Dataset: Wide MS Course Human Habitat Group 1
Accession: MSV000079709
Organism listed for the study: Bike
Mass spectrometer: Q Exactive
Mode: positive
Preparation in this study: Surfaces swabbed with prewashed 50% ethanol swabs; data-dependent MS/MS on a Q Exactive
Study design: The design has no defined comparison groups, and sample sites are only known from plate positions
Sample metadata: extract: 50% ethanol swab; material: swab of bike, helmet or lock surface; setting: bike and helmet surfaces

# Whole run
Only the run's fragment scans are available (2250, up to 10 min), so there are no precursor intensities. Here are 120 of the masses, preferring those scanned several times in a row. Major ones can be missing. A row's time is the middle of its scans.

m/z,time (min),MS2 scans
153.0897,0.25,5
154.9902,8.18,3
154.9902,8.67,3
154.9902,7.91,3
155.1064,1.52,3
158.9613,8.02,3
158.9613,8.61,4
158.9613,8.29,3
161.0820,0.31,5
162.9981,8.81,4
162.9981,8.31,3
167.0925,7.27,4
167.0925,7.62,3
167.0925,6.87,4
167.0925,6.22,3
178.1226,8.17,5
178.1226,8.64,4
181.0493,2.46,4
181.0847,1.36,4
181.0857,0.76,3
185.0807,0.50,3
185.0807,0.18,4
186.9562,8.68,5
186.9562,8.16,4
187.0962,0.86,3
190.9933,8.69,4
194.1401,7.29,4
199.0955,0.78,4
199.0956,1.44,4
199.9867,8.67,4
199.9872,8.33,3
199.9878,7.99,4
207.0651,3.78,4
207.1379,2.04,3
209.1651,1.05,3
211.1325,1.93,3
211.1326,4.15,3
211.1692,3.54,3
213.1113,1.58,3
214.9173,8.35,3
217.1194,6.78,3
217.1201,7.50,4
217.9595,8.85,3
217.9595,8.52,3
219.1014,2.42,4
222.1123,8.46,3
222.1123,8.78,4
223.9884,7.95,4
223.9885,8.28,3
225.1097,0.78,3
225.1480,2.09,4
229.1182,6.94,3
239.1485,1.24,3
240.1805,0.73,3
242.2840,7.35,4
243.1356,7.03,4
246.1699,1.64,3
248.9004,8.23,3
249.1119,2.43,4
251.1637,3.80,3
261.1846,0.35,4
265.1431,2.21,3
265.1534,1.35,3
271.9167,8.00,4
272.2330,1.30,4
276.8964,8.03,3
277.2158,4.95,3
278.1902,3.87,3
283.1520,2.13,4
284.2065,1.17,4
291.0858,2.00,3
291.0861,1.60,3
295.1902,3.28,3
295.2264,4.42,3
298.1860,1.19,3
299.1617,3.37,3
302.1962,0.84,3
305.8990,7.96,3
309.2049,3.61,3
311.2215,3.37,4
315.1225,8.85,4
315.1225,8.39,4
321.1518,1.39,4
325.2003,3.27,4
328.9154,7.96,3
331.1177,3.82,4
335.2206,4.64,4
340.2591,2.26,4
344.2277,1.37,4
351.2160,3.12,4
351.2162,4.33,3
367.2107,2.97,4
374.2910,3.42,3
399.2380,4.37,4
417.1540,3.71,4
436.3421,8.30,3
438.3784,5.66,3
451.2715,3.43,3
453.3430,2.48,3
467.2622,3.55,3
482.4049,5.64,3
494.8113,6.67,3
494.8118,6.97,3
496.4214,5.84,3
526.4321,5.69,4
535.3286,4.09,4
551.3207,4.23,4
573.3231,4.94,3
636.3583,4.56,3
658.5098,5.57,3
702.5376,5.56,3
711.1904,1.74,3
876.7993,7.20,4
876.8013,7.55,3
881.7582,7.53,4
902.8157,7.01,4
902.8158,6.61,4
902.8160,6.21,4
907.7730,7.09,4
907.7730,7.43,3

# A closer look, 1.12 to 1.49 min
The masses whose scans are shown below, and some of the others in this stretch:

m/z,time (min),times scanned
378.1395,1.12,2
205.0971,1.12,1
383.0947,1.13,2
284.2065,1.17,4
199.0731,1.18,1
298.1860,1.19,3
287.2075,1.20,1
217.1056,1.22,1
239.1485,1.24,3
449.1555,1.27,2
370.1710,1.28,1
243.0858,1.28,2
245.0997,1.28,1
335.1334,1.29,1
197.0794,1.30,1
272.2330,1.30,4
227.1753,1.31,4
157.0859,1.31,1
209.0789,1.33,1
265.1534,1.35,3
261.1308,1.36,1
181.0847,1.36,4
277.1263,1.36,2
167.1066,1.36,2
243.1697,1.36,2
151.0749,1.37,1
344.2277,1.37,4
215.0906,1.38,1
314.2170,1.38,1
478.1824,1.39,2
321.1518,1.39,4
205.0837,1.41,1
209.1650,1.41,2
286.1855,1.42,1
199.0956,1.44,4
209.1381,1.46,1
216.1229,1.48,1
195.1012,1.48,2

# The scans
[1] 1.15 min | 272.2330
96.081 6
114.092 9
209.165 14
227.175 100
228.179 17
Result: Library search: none. Tentative formulas, best first: C14H30N3O2+ 0.75. The first would be C14H29N3O2 as [M+H]+. If C14H30N3O2+: fragments: 227.175 C12H23N2O2+, 209.165 C12H21N2O+, 114.092 C6H12NO+, 96.081 C6H10N+. Losses from the precursor: C2H7N to 227.175.

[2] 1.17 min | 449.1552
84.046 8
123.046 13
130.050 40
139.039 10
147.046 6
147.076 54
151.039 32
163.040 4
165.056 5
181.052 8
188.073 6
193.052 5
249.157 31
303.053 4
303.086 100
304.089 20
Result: C21H25N2O9+; most likely C21H24N2O9 as [M+H]+. No structure assigned. Estimated probability 0.87.
Assigned peaks: 130.050 = C5H8NO3+; 139.039 = C7H7O3+; 147.076 = C5H11N2O3+; 151.039 = C8H7O3+; 303.086 = C16H15O6+
Ranked candidates for C21H24N2O9 [M+H]+: NC(=O)CCC(NCc1c(O)cc(O)c2c1OC(c1ccc(O)c(O)c1)C(O)C2)C(=O)O (in silico), p=0.15; none of these, p=0.85

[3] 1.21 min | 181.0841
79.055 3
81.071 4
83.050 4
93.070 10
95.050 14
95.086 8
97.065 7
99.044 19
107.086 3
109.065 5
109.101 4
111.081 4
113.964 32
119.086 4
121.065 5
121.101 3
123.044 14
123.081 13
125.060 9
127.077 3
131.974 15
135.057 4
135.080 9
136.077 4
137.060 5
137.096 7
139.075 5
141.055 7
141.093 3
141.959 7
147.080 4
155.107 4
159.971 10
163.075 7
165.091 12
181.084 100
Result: Ion formula probably C8H14NaO3+. The call may need more than this one scan.

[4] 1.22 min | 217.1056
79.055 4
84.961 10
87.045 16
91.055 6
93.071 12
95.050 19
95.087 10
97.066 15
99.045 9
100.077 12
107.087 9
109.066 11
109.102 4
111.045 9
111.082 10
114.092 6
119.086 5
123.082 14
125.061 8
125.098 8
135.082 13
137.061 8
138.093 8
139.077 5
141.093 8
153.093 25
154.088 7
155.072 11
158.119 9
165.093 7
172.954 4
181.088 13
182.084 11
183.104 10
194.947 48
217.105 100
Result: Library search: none. No formula scored well. By mass alone: 119.086 C9H11+, 95.050 C6H7O+.

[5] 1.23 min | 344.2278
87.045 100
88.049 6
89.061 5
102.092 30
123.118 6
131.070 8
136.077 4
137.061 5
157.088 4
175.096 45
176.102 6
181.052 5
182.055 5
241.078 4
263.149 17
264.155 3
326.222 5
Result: Ion formula C14H34NO8+; adduct and structure open. Estimated probability 0.95. Likely class: Organooxygen compounds. A better scan would help confirm this.
Assigned peaks: 87.045 = C4H7O2+; 131.070 = C6H11O3+; 175.096 = C8H15O4+; 263.149 = C12H23O6+

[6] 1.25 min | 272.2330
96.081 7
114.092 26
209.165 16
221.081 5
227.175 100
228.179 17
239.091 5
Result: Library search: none. Tentative formulas, best first: C14H30N3O2+ 0.55. The first would be C14H29N3O2 as [M+H]+. If C14H30N3O2+: fragment formulas: 227.175 C12H23N2O2+, 209.165 C12H21N2O+, 114.092 C6H12NO+, 96.081 C6H10N+. Losses from the precursor: C2H7N to 227.175.

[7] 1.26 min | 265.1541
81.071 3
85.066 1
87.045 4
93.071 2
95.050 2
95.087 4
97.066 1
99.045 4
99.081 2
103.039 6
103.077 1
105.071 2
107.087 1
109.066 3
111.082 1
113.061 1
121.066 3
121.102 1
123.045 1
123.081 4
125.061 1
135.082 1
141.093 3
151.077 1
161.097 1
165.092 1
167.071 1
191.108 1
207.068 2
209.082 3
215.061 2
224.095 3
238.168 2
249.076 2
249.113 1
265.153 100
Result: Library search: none. No formula scored well. By mass alone: 123.045 C7H7O2+, 103.039 C4H7O3+, 99.081 C6H11O+.

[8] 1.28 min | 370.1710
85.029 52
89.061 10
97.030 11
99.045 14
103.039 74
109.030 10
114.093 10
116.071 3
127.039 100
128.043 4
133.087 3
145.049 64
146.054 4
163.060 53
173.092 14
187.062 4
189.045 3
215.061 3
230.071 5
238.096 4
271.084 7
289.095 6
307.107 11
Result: C14H28NO10+; most likely C14H24O10 as [M+NH4]+. No structure assigned. Estimated probability 0.98.
Assigned peaks: 85.029 = C4H5O2+; 103.039 = C4H7O3+; 127.039 = C6H7O3+; 145.049 = C6H9O4+; 163.060 = C6H11O5+
Ranked candidates for C14H24O10 [M+NH4]+: CCOC1OC(COC(=O)CC(C)(O)CC(=O)O)C(O)C(O)C1O, p=0.23; CCOC1OC(CO)C(OC(=O)CC(C)(O)CC(=O)O)C(O)C1O, p=0.07; none of these, p=0.70

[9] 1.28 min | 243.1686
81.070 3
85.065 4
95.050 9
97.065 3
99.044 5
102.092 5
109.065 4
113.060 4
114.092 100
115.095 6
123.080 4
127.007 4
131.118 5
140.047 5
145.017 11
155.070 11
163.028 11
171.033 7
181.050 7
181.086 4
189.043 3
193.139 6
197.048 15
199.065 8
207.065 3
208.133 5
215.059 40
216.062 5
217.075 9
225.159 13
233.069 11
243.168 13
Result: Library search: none. No formula scored well. Losses from the precursor: H2O to 225.159. By mass alone: 114.092 C6H12NO+, 102.092 C5H12NO+.

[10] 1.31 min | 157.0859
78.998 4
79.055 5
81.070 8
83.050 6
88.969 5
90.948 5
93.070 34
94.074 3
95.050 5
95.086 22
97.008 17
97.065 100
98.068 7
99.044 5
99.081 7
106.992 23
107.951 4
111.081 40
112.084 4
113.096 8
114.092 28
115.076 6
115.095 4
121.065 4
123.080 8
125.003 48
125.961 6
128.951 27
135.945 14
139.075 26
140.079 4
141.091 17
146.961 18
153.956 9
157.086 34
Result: C8H13O3+; most likely C8H12O3 as [M+H]+. No structure assigned. Estimated probability 0.90.
Assigned peaks: 79.055 = C6H7+ (C2H6O3 lost); 81.070 = C6H9+ (C2H4O3 lost); 83.050 = C5H7O+ (C3H6O2 lost); 93.070 = C7H9+ (CH2O2 + H2O lost); 95.050 = C6H7O+ (C2H6O2 lost); 95.086 = C7H11+ (CH2O3 lost); 97.065 = C6H9O+ (C2H4O2 lost); 99.044 = C5H7O2+ (C3H6O lost); 99.081 = C6H11O+ (C2H2O2 lost); 111.081 = C7H11O+ (CH2O2 lost); 113.096 = C7H13O+ (CO2 lost); 115.076 = C6H11O2+ (C2H2O lost); 139.075 = C8H11O2+ (H2O lost); 157.086 = C8H13O3+ (precursor)

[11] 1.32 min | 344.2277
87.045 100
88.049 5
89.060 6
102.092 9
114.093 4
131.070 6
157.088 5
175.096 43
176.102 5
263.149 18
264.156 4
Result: [M+NH4]+ of C14H30O8, probably heptaethylene glycol, OCCOCCOCCOCCOCCOCCOCCO. A better scan would help confirm this. Estimated probability 0.76.
Assigned peaks: 87.045 = C4H7O2+; 89.060 = C4H9O2+ (*CCOCCO); 131.070 = C6H11O3+; 175.096 = C8H15O4+; 263.149 = C12H23O6+
Ranked candidates for C14H30O8 [M+NH4]+: heptaethylene glycol, OCCOCCOCCOCCOCCOCCOCCO, p=0.76; none of these, p=0.24

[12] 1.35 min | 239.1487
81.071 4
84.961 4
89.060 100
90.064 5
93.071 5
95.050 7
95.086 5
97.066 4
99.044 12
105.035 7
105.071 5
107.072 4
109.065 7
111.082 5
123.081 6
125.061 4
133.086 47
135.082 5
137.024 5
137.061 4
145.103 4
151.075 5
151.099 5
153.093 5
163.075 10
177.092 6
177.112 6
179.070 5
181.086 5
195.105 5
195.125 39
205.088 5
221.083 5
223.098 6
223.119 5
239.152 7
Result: [M+H]+ of C10H22O6; a weak lead is pentaethylene glycol, OCCOCCOCCOCCOCCO or something close to it. A better scan would help confirm this. Estimated probability 0.54.
Assigned peaks: 89.060 = C4H9O2+; 95.050 = C6H7O+; 95.086 = C7H11+; 99.044 = C5H7O2+; 109.065 = C7H9O+; 133.086 = C6H13O3+; 151.075 = C9H11O2+; 177.112 = C8H17O4+ (C2H6O2 lost); 239.152 = C10H23O6+ (precursor)
Ranked candidates for C10H22O6 [M+H]+: pentaethylene glycol, OCCOCCOCCOCCOCCO, p=0.39; none of these, p=0.61

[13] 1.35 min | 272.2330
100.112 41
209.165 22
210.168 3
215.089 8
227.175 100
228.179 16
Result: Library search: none. Tentative formulas, best first: C14H30N3O2+ 0.53. The first would be C14H29N3O2 as [M+H]+. If C14H30N3O2+: assigned product ions: 227.175 C12H23N2O2+, 209.165 C12H21N2O+, 100.112 C6H14N+. Losses from the precursor: C2H7N to 227.175.

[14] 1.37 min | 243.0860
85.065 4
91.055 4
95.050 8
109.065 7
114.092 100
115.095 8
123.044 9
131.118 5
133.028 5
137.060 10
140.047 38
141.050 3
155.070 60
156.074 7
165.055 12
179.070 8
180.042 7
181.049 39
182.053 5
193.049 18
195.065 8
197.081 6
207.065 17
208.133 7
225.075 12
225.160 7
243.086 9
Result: Ion formula C11H15O6+; adduct and structure open. Estimated probability 1.00.
Assigned peaks: 95.050 = C6H7O+; 109.065 = C7H9O+; 123.044 = C7H7O2+; 133.028 = C8H5O2+; 137.060 = C8H9O2+; 140.047 = C7H8O3+•; 155.070 = C8H11O3+ (C3H4O3 lost); 165.055 = C9H9O3+ (C2H6O3 lost); 179.070 = C10H11O3+ (CH2O2 + H2O lost); 181.049 = C9H9O4+ (C2H6O2 lost); 193.049 = C10H9O4+; 195.065 = C10H11O4+ (CH4O2 lost); 197.081 = C10H13O4+ (CH2O2 lost); 207.065 = C11H11O4+ (2 H2O lost); 225.075 = C11H13O5+ (H2O lost); 243.086 = C11H15O6+ (precursor)

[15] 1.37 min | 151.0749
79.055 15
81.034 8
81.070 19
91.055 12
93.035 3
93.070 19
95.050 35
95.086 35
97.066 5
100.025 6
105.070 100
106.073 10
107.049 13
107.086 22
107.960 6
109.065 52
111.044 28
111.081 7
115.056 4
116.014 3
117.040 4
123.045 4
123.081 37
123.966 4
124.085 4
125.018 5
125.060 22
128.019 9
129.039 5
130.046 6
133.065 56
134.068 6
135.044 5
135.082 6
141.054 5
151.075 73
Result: Ion formula C9H11O2+; adduct and structure open. Estimated probability 1.00.
Assigned peaks: 79.055 = C6H7+ (C3H4O2 lost); 81.034 = C5H5O+ (C4H6O lost); 81.070 = C6H9+ (C3H2O2 lost); 91.055 = C7H7+ (C2H4O2 lost); 93.070 = C7H9+ (C2H2O2 lost); 95.050 = C6H7O+ (C3H4O lost); 95.086 = C7H11+ (C2O2 lost); 105.070 = C8H9+ (CH2O2 lost); 107.049 = C7H7O+ (C2H4O lost); 107.086 = C8H11+ (CO2 lost); 109.065 = C7H9O+ (C2H2O lost); 111.044 = C6H7O2+ (C3H4 lost); 125.060 = C7H9O2+ (C2H2 lost); 133.065 = C9H9O+ (H2O lost); 135.044 = C8H7O2+ (CH4 lost); 151.075 = C9H11O2+ (precursor)

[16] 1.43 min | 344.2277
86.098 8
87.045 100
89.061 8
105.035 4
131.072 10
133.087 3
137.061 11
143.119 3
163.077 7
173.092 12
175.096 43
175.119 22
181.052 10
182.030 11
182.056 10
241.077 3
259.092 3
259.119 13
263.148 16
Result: [M+NH4]+ of C14H30O8, probably heptaethylene glycol, OCCOCCOCCOCCOCCOCCOCCO. A better scan would help confirm this. Estimated probability 0.74.
Assigned peaks: 87.045 = C4H7O2+; 175.096 = C8H15O4+; 263.148 = C12H23O6+
Ranked candidates for C14H30O8 [M+NH4]+: heptaethylene glycol, OCCOCCOCCOCCOCCOCCOCCO, p=0.74; none of these, p=0.26

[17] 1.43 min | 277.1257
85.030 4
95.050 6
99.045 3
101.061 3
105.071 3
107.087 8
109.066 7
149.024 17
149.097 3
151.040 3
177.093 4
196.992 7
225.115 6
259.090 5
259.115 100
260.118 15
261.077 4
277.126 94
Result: Ion formula C10H22NaO7+; adduct and structure open. Another ion of the same compound would help confirm this. Estimated probability 0.96.
Assigned peaks: 95.050 = C6H7O+; 259.115 = C10H20NaO6+ (H2O lost); 277.126 = C10H22NaO7+ (precursor)

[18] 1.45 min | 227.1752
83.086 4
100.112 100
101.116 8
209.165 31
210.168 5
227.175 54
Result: Ion formula C12H23N2O2+; adduct and structure open. Estimated probability 1.00.
Assigned peaks: 83.086 = C6H11+; 100.112 = C6H14N+; 209.165 = C12H21N2O+ (H2O lost); 227.175 = C12H23N2O2+ (precursor)

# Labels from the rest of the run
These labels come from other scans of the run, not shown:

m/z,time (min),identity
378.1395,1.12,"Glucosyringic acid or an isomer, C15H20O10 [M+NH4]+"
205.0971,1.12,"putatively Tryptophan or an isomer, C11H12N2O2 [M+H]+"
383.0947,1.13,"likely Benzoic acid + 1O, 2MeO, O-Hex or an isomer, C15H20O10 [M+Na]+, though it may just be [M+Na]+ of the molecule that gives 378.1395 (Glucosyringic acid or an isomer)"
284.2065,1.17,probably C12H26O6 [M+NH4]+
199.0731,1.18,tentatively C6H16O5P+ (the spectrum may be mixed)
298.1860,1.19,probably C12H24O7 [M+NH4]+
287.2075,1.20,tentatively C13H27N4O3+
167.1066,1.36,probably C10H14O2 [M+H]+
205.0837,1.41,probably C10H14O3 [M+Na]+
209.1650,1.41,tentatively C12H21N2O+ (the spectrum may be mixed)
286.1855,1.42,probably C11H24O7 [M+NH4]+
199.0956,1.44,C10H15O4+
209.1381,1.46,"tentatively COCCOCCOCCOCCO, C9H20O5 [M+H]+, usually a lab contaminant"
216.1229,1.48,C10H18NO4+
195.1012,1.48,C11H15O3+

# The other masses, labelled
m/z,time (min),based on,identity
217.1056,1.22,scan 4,unknown
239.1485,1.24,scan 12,"tentatively pentaethylene glycol or an isomer, C10H22O6 [M+H]+, usually a lab contaminant"
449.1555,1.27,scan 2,probably C21H24N2O9 [M+H]+
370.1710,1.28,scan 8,probably C14H24O10 [M+NH4]+
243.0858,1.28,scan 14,C11H15O6+
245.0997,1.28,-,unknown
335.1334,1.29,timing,probably [M+H-H2O]+ of the molecule that gives 370.1710 (C14H24O10)
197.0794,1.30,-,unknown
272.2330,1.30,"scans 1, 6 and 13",unknown
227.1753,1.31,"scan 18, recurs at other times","C12H23N2O2+ (perhaps background, or a peak's tail)"
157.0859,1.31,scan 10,probably C8H12O3 [M+H]+
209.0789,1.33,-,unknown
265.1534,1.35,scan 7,unknown
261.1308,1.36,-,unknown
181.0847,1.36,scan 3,tentatively C8H14NaO3+
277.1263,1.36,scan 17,probably C10H22NaO7+
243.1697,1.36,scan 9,unknown
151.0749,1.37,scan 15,C9H11O2+
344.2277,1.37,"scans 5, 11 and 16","likely heptaethylene glycol, C14H30O8 [M+NH4]+, usually a lab contaminant"
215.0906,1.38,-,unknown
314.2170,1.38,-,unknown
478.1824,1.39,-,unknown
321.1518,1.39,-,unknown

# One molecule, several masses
- At 1.28 min, 2 masses probably come from one molecule, C14H24O10: 370.1710 [M+NH4]+ and 335.1334 [M+H-H2O]+.